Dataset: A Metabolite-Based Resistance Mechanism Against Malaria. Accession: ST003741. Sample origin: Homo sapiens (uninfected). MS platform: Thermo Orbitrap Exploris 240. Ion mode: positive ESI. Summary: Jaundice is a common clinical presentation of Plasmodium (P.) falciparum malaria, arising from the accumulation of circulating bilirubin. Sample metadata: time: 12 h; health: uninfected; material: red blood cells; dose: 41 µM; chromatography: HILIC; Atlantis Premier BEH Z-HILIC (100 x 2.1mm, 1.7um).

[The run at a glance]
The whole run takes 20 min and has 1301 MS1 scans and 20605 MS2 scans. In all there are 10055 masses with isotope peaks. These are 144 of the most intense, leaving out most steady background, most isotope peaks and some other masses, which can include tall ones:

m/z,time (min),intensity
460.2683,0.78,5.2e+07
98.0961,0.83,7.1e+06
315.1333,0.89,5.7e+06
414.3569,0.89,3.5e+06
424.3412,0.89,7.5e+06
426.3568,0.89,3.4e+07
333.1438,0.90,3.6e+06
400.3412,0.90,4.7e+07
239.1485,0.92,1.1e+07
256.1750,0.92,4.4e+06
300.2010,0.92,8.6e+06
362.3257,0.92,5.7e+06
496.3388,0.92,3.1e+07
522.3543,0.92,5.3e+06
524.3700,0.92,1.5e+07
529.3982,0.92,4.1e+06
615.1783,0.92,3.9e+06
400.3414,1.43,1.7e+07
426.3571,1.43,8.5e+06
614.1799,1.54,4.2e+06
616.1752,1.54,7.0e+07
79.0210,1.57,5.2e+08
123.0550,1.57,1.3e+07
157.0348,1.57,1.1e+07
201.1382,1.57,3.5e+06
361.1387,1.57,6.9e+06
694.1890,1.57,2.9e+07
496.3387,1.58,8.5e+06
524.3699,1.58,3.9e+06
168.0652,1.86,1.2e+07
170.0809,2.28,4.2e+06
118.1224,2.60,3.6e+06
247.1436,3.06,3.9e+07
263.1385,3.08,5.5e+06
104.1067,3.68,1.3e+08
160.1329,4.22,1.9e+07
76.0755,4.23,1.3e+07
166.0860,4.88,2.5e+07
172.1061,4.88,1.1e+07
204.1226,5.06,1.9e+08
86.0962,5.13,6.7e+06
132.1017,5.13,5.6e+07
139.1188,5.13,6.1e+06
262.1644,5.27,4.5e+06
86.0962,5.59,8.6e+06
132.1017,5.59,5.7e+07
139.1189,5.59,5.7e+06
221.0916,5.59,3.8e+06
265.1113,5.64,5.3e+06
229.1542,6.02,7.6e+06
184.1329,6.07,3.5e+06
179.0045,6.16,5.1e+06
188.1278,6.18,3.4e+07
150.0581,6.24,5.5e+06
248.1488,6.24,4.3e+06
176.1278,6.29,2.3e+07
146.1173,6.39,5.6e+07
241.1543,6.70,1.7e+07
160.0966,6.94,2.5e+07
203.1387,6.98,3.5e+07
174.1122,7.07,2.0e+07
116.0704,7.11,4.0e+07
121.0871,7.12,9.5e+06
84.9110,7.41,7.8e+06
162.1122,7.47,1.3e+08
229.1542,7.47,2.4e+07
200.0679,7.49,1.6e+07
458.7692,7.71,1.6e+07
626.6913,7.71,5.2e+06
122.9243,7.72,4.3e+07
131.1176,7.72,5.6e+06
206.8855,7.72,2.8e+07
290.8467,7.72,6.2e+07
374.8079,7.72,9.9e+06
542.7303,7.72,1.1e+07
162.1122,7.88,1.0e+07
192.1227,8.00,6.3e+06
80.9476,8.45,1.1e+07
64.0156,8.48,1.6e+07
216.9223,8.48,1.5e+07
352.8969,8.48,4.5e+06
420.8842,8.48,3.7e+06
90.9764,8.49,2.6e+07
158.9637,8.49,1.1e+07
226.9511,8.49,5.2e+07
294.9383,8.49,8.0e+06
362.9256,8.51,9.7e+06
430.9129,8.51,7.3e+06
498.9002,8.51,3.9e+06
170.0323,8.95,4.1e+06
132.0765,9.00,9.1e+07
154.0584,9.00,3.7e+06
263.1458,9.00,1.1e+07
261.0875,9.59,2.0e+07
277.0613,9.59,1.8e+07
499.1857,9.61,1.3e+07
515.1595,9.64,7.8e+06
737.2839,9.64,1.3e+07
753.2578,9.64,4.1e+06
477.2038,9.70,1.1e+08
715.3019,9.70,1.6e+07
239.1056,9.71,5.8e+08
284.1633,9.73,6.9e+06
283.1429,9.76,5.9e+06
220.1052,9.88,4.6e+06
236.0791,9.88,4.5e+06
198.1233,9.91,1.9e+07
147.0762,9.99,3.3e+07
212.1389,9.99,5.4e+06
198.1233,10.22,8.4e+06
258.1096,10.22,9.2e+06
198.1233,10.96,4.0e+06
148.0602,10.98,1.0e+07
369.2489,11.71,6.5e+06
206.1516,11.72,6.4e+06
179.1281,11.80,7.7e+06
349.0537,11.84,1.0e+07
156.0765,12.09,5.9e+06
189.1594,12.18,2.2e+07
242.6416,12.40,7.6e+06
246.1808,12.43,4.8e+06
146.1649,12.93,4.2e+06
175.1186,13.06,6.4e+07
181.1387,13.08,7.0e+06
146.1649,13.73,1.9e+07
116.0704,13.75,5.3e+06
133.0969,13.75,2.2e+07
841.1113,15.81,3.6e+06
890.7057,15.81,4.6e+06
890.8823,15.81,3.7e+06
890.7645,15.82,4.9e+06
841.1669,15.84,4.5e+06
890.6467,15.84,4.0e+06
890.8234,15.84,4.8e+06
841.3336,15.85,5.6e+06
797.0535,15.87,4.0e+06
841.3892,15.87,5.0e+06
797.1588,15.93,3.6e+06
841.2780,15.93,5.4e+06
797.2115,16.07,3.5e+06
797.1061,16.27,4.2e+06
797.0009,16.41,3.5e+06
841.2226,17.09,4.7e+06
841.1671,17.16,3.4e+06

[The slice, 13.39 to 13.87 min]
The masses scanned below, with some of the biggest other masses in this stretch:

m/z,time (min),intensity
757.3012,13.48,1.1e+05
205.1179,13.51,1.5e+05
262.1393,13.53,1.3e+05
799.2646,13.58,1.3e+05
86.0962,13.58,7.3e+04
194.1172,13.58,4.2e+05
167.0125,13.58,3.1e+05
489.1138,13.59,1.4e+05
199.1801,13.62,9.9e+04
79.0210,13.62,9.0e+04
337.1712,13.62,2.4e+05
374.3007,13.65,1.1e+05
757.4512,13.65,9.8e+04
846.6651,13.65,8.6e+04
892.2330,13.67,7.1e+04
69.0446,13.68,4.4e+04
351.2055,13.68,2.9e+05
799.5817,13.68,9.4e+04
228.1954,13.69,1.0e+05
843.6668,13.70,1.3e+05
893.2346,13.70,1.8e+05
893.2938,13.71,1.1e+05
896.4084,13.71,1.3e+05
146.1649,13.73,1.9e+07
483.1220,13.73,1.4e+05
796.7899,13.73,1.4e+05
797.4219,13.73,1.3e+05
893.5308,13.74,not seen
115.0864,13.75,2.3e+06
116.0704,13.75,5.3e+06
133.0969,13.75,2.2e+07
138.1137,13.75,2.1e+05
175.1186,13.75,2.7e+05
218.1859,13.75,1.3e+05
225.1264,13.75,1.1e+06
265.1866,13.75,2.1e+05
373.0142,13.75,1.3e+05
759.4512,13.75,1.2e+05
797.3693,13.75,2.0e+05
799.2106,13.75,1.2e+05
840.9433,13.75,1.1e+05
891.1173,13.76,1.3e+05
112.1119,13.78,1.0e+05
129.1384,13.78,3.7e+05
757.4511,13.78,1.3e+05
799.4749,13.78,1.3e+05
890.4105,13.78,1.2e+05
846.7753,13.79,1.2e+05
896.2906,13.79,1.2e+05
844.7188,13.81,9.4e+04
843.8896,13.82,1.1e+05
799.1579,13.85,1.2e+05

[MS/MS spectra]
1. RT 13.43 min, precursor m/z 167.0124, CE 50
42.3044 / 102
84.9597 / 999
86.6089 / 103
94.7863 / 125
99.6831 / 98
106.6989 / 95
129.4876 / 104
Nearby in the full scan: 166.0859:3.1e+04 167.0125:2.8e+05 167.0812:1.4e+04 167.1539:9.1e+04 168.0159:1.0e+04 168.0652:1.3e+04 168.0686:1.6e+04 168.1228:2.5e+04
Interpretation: Reads as inorganic or metal-containing ion. A better scan would help confirm this.

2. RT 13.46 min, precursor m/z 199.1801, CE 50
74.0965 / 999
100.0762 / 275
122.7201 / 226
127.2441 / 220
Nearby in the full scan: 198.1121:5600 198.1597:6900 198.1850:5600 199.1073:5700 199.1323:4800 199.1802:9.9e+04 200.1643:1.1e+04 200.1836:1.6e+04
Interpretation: C11H23N2O+; most likely C11H22N2O as [M+H]+. No structure assigned.
Chance of each structure for C11H22N2O [M+H]+:
  3-cyclohexyl-1,1-diethylurea, CCN(CC)C(=O)NC1CCCCC1, p=22%
  something else, p=78%

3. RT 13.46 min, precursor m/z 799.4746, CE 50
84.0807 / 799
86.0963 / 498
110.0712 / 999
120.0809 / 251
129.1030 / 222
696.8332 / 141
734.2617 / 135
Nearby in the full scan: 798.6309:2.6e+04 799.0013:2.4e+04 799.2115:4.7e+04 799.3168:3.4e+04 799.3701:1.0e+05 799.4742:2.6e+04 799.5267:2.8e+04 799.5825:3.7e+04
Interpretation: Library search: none. No confident formula. Small ions: 120.0809 C8H10N+, 110.0712 C5H8N3+, 86.0963 C5H12N+, 84.0807 C5H10N+. The spectrum may be mixed.

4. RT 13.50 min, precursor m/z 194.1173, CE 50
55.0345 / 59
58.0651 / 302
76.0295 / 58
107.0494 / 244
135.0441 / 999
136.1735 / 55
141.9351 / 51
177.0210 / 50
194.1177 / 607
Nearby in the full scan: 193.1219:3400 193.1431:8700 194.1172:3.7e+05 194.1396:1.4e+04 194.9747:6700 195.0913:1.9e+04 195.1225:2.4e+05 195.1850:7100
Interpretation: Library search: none. No confident formula. Neutral losses: C3H9N to 135.0441. Small ions: 107.0494 C7H7O+, 58.0651 C3H8N+.

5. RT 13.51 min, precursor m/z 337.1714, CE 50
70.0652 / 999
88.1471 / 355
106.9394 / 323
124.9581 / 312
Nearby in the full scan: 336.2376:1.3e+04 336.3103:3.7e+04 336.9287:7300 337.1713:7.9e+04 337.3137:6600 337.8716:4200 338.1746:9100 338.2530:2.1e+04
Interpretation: Tentative composition C12H25N4O7+. A better scan would help confirm this.
Chance of each structure for C12H24N4O7 [M+H]+:
  NC(N)=NCCCC(N)C(=O)OCC1OC(O)C(O)C(O)C1O, p=17%
  NC(N)=NCCCC(NCC(=O)C(O)C(O)C(O)CO)C(=O)O, p=8%
  NC(N)=NCCCC(N)C(=O)OCC(=O)C(O)C(O)C(O)CO, p=7%
  NC(N)=NCCCC(N)C(=O)OC1(CO)OCC(O)C(O)C1O, p=5%
  NC(N)=NCCCC(N)C(=O)OC(C=O)C(O)C(O)C(O)CO, p=3%
  something else, p=60%

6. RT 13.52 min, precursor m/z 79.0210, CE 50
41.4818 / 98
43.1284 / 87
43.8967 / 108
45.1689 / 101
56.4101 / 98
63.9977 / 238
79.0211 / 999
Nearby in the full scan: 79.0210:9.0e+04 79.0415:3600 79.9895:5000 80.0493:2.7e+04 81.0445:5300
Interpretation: Composition C2H7OS+; not identified further. A better scan would help confirm this.

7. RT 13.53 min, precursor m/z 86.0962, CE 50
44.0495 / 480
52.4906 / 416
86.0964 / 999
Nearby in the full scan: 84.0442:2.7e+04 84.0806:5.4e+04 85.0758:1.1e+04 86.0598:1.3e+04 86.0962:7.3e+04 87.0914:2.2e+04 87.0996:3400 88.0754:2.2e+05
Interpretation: Composition C5H12N+; not identified further. A better scan would help confirm this.

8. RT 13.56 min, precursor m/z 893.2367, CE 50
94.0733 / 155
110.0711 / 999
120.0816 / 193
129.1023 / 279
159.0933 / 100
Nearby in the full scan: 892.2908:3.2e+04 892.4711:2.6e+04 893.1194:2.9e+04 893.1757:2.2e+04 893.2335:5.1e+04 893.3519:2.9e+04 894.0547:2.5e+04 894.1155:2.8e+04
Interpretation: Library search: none. No confident formula. Small ions: 129.1023 C6H13N2O+, 110.0711 C5H8N3+. The spectrum may be mixed.

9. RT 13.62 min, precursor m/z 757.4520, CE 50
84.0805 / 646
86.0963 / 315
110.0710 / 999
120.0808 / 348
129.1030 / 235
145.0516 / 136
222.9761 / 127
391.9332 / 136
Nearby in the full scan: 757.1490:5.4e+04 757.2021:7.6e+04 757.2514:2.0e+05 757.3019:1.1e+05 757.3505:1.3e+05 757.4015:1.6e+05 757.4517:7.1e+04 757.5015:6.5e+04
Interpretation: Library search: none. No confident formula. Small ions: 120.0808 C8H10N+, 110.0710 C5H8N3+, 86.0963 C5H12N+, 84.0805 C5H10N+. The spectrum may be mixed.

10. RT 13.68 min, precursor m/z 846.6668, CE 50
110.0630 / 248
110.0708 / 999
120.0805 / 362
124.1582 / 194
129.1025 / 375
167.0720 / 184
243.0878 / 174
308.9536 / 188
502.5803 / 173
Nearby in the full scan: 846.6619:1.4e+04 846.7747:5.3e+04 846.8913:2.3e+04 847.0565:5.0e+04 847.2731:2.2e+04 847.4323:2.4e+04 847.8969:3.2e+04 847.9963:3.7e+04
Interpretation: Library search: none. No confident formula. Small ions: 129.1025 C6H13N2O+, 120.0805 C8H10N+, 110.0708 C5H8N3+. The spectrum may be mixed.

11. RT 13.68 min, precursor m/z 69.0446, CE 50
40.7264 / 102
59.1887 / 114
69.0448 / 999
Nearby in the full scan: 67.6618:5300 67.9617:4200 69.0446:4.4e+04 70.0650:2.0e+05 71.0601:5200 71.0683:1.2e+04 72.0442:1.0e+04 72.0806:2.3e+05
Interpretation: Composition C3H5N2+; not identified further. May be an in-source fragment.

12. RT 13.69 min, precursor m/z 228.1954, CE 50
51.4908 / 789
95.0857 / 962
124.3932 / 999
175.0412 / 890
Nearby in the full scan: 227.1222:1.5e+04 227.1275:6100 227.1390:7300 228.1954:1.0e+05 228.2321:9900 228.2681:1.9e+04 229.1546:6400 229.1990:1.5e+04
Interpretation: Composition C13H26NO2+; not identified further. A better scan would help confirm this. Much of the strong signal is not assigned to this ion.

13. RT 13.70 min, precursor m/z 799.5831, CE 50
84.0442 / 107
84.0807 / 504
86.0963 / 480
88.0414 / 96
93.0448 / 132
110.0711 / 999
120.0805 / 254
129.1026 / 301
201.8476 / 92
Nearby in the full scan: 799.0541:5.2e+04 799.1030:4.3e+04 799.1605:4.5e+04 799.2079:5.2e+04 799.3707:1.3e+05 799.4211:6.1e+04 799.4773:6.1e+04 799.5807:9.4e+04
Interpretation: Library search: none. No confident formula. Small ions: 120.0805 C8H10N+, 110.0711 C5H8N3+, 93.0448 C5H5N2+, 86.0963 C5H12N+, 84.0807 C5H10N+. The spectrum may be mixed.

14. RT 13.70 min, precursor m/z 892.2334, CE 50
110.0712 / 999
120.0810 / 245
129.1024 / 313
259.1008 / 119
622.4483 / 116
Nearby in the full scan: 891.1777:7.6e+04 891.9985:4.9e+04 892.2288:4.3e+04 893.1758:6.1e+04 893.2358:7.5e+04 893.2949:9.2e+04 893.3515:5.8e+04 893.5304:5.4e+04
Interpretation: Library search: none. No confident formula. Small ions: 129.1024 C6H13N2O+, 120.0810 C8H10N+, 110.0712 C5H8N3+. The spectrum may be mixed.

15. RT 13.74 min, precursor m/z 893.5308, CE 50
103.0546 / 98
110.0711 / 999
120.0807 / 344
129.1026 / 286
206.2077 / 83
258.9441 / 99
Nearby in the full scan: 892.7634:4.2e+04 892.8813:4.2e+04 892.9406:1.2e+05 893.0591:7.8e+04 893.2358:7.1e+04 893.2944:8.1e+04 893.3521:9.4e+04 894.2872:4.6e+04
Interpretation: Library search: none. No confident formula. Small ions: 120.0807 C8H10N+, 110.0711 C5H8N3+.

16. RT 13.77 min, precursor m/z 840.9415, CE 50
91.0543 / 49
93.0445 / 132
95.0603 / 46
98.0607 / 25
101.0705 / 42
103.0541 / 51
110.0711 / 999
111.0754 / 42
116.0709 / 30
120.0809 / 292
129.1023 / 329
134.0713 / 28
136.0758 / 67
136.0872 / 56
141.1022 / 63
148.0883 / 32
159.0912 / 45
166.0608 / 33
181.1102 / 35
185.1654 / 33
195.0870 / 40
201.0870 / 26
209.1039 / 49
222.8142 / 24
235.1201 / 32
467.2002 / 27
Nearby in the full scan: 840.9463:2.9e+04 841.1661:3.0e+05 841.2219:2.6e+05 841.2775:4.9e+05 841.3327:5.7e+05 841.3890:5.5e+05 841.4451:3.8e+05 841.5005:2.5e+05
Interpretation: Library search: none. No confident formula. Small ions: 136.0758 C8H10NO+, 129.1023 C6H13N2O+, 120.0809 C8H10N+, 110.0711 C5H8N3+, 93.0445 C5H5N2+. The spectrum may be mixed.

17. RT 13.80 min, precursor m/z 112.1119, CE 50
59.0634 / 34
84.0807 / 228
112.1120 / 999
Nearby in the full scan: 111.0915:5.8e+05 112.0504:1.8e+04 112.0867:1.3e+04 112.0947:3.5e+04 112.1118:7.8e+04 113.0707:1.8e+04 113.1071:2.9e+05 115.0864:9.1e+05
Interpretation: C7H14N+; most likely C7H13N as [M+H]+. No structure assigned. A better scan would help confirm this. The spectrum may be mixed.

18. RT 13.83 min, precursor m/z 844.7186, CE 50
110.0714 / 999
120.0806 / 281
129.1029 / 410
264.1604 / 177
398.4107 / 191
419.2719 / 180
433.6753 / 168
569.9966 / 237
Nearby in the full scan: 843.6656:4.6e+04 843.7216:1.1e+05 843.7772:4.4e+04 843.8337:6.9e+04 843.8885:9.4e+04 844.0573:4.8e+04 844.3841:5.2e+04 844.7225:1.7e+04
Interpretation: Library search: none. No confident formula. Small ions: 120.0806 C8H10N+, 110.0714 C5H8N3+. The spectrum may be mixed.

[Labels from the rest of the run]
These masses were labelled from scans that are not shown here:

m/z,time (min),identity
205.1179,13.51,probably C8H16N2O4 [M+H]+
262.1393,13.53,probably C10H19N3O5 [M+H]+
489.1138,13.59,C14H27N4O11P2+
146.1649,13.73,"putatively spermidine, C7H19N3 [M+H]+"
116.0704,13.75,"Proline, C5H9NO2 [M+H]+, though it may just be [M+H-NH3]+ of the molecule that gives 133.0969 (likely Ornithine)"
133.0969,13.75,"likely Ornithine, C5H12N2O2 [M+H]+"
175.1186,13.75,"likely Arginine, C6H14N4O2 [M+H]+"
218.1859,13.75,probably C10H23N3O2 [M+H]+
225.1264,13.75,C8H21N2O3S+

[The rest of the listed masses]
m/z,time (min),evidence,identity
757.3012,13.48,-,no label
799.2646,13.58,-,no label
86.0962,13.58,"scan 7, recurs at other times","probably C5H12N+ (perhaps background, or a peak's tail)"
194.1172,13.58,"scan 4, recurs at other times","no label (perhaps background, or a peak's tail)"
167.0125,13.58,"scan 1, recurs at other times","probably an inorganic or metal-containing ion (perhaps background, or a peak's tail)"
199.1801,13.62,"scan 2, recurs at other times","probably C11H22N2O [M+H]+ (perhaps background, or a peak's tail)"
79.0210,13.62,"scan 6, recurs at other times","probably C2H7OS+ (perhaps background, or a peak's tail)"
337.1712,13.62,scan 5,tentatively C12H25N4O7+
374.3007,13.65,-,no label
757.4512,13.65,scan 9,no label
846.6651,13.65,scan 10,no label
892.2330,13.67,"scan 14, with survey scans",probably an isotope peak of 891.2346
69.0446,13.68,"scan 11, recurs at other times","probably C3H5N2+ (perhaps background, or a peak's tail)"
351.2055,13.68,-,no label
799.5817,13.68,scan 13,no label
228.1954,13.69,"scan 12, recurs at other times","probably C13H26NO2+ (the spectrum may be mixed) (perhaps background, or a peak's tail)"
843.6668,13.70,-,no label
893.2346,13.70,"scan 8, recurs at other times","no label (perhaps background, or a peak's tail)"
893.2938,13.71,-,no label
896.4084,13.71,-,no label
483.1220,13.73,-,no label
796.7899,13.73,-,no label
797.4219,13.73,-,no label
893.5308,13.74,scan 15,no label
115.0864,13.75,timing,probably [M+H-H2O]+ of the molecule that gives 133.0969 (likely Ornithine)
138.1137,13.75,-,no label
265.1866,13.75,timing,probably [2M+H]+ of the molecule that gives 133.0969 (likely Ornithine)
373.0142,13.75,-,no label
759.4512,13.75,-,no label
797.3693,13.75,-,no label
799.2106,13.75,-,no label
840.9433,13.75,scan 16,no label
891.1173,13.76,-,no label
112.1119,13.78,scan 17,probably C7H13N [M+H]+ (the spectrum may be mixed)
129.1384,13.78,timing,probably [M+NH4]+ of the molecule that gives 112.1119 (C7H13N)
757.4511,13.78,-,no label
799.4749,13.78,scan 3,no label
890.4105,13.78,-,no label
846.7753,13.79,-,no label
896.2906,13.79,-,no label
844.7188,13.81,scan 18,no label
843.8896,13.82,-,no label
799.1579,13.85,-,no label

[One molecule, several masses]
- At 13.75 min, 3 masses probably come from one molecule, likely Ornithine (C5H12N2O2): 133.0969 [M+H]+, 115.0864 [M+H-H2O]+ and 265.1866 [2M+H]+.
- At 13.78 min, 2 masses probably come from one molecule, C7H13N: 112.1119 [M+H]+ and 129.1384 [M+NH4]+.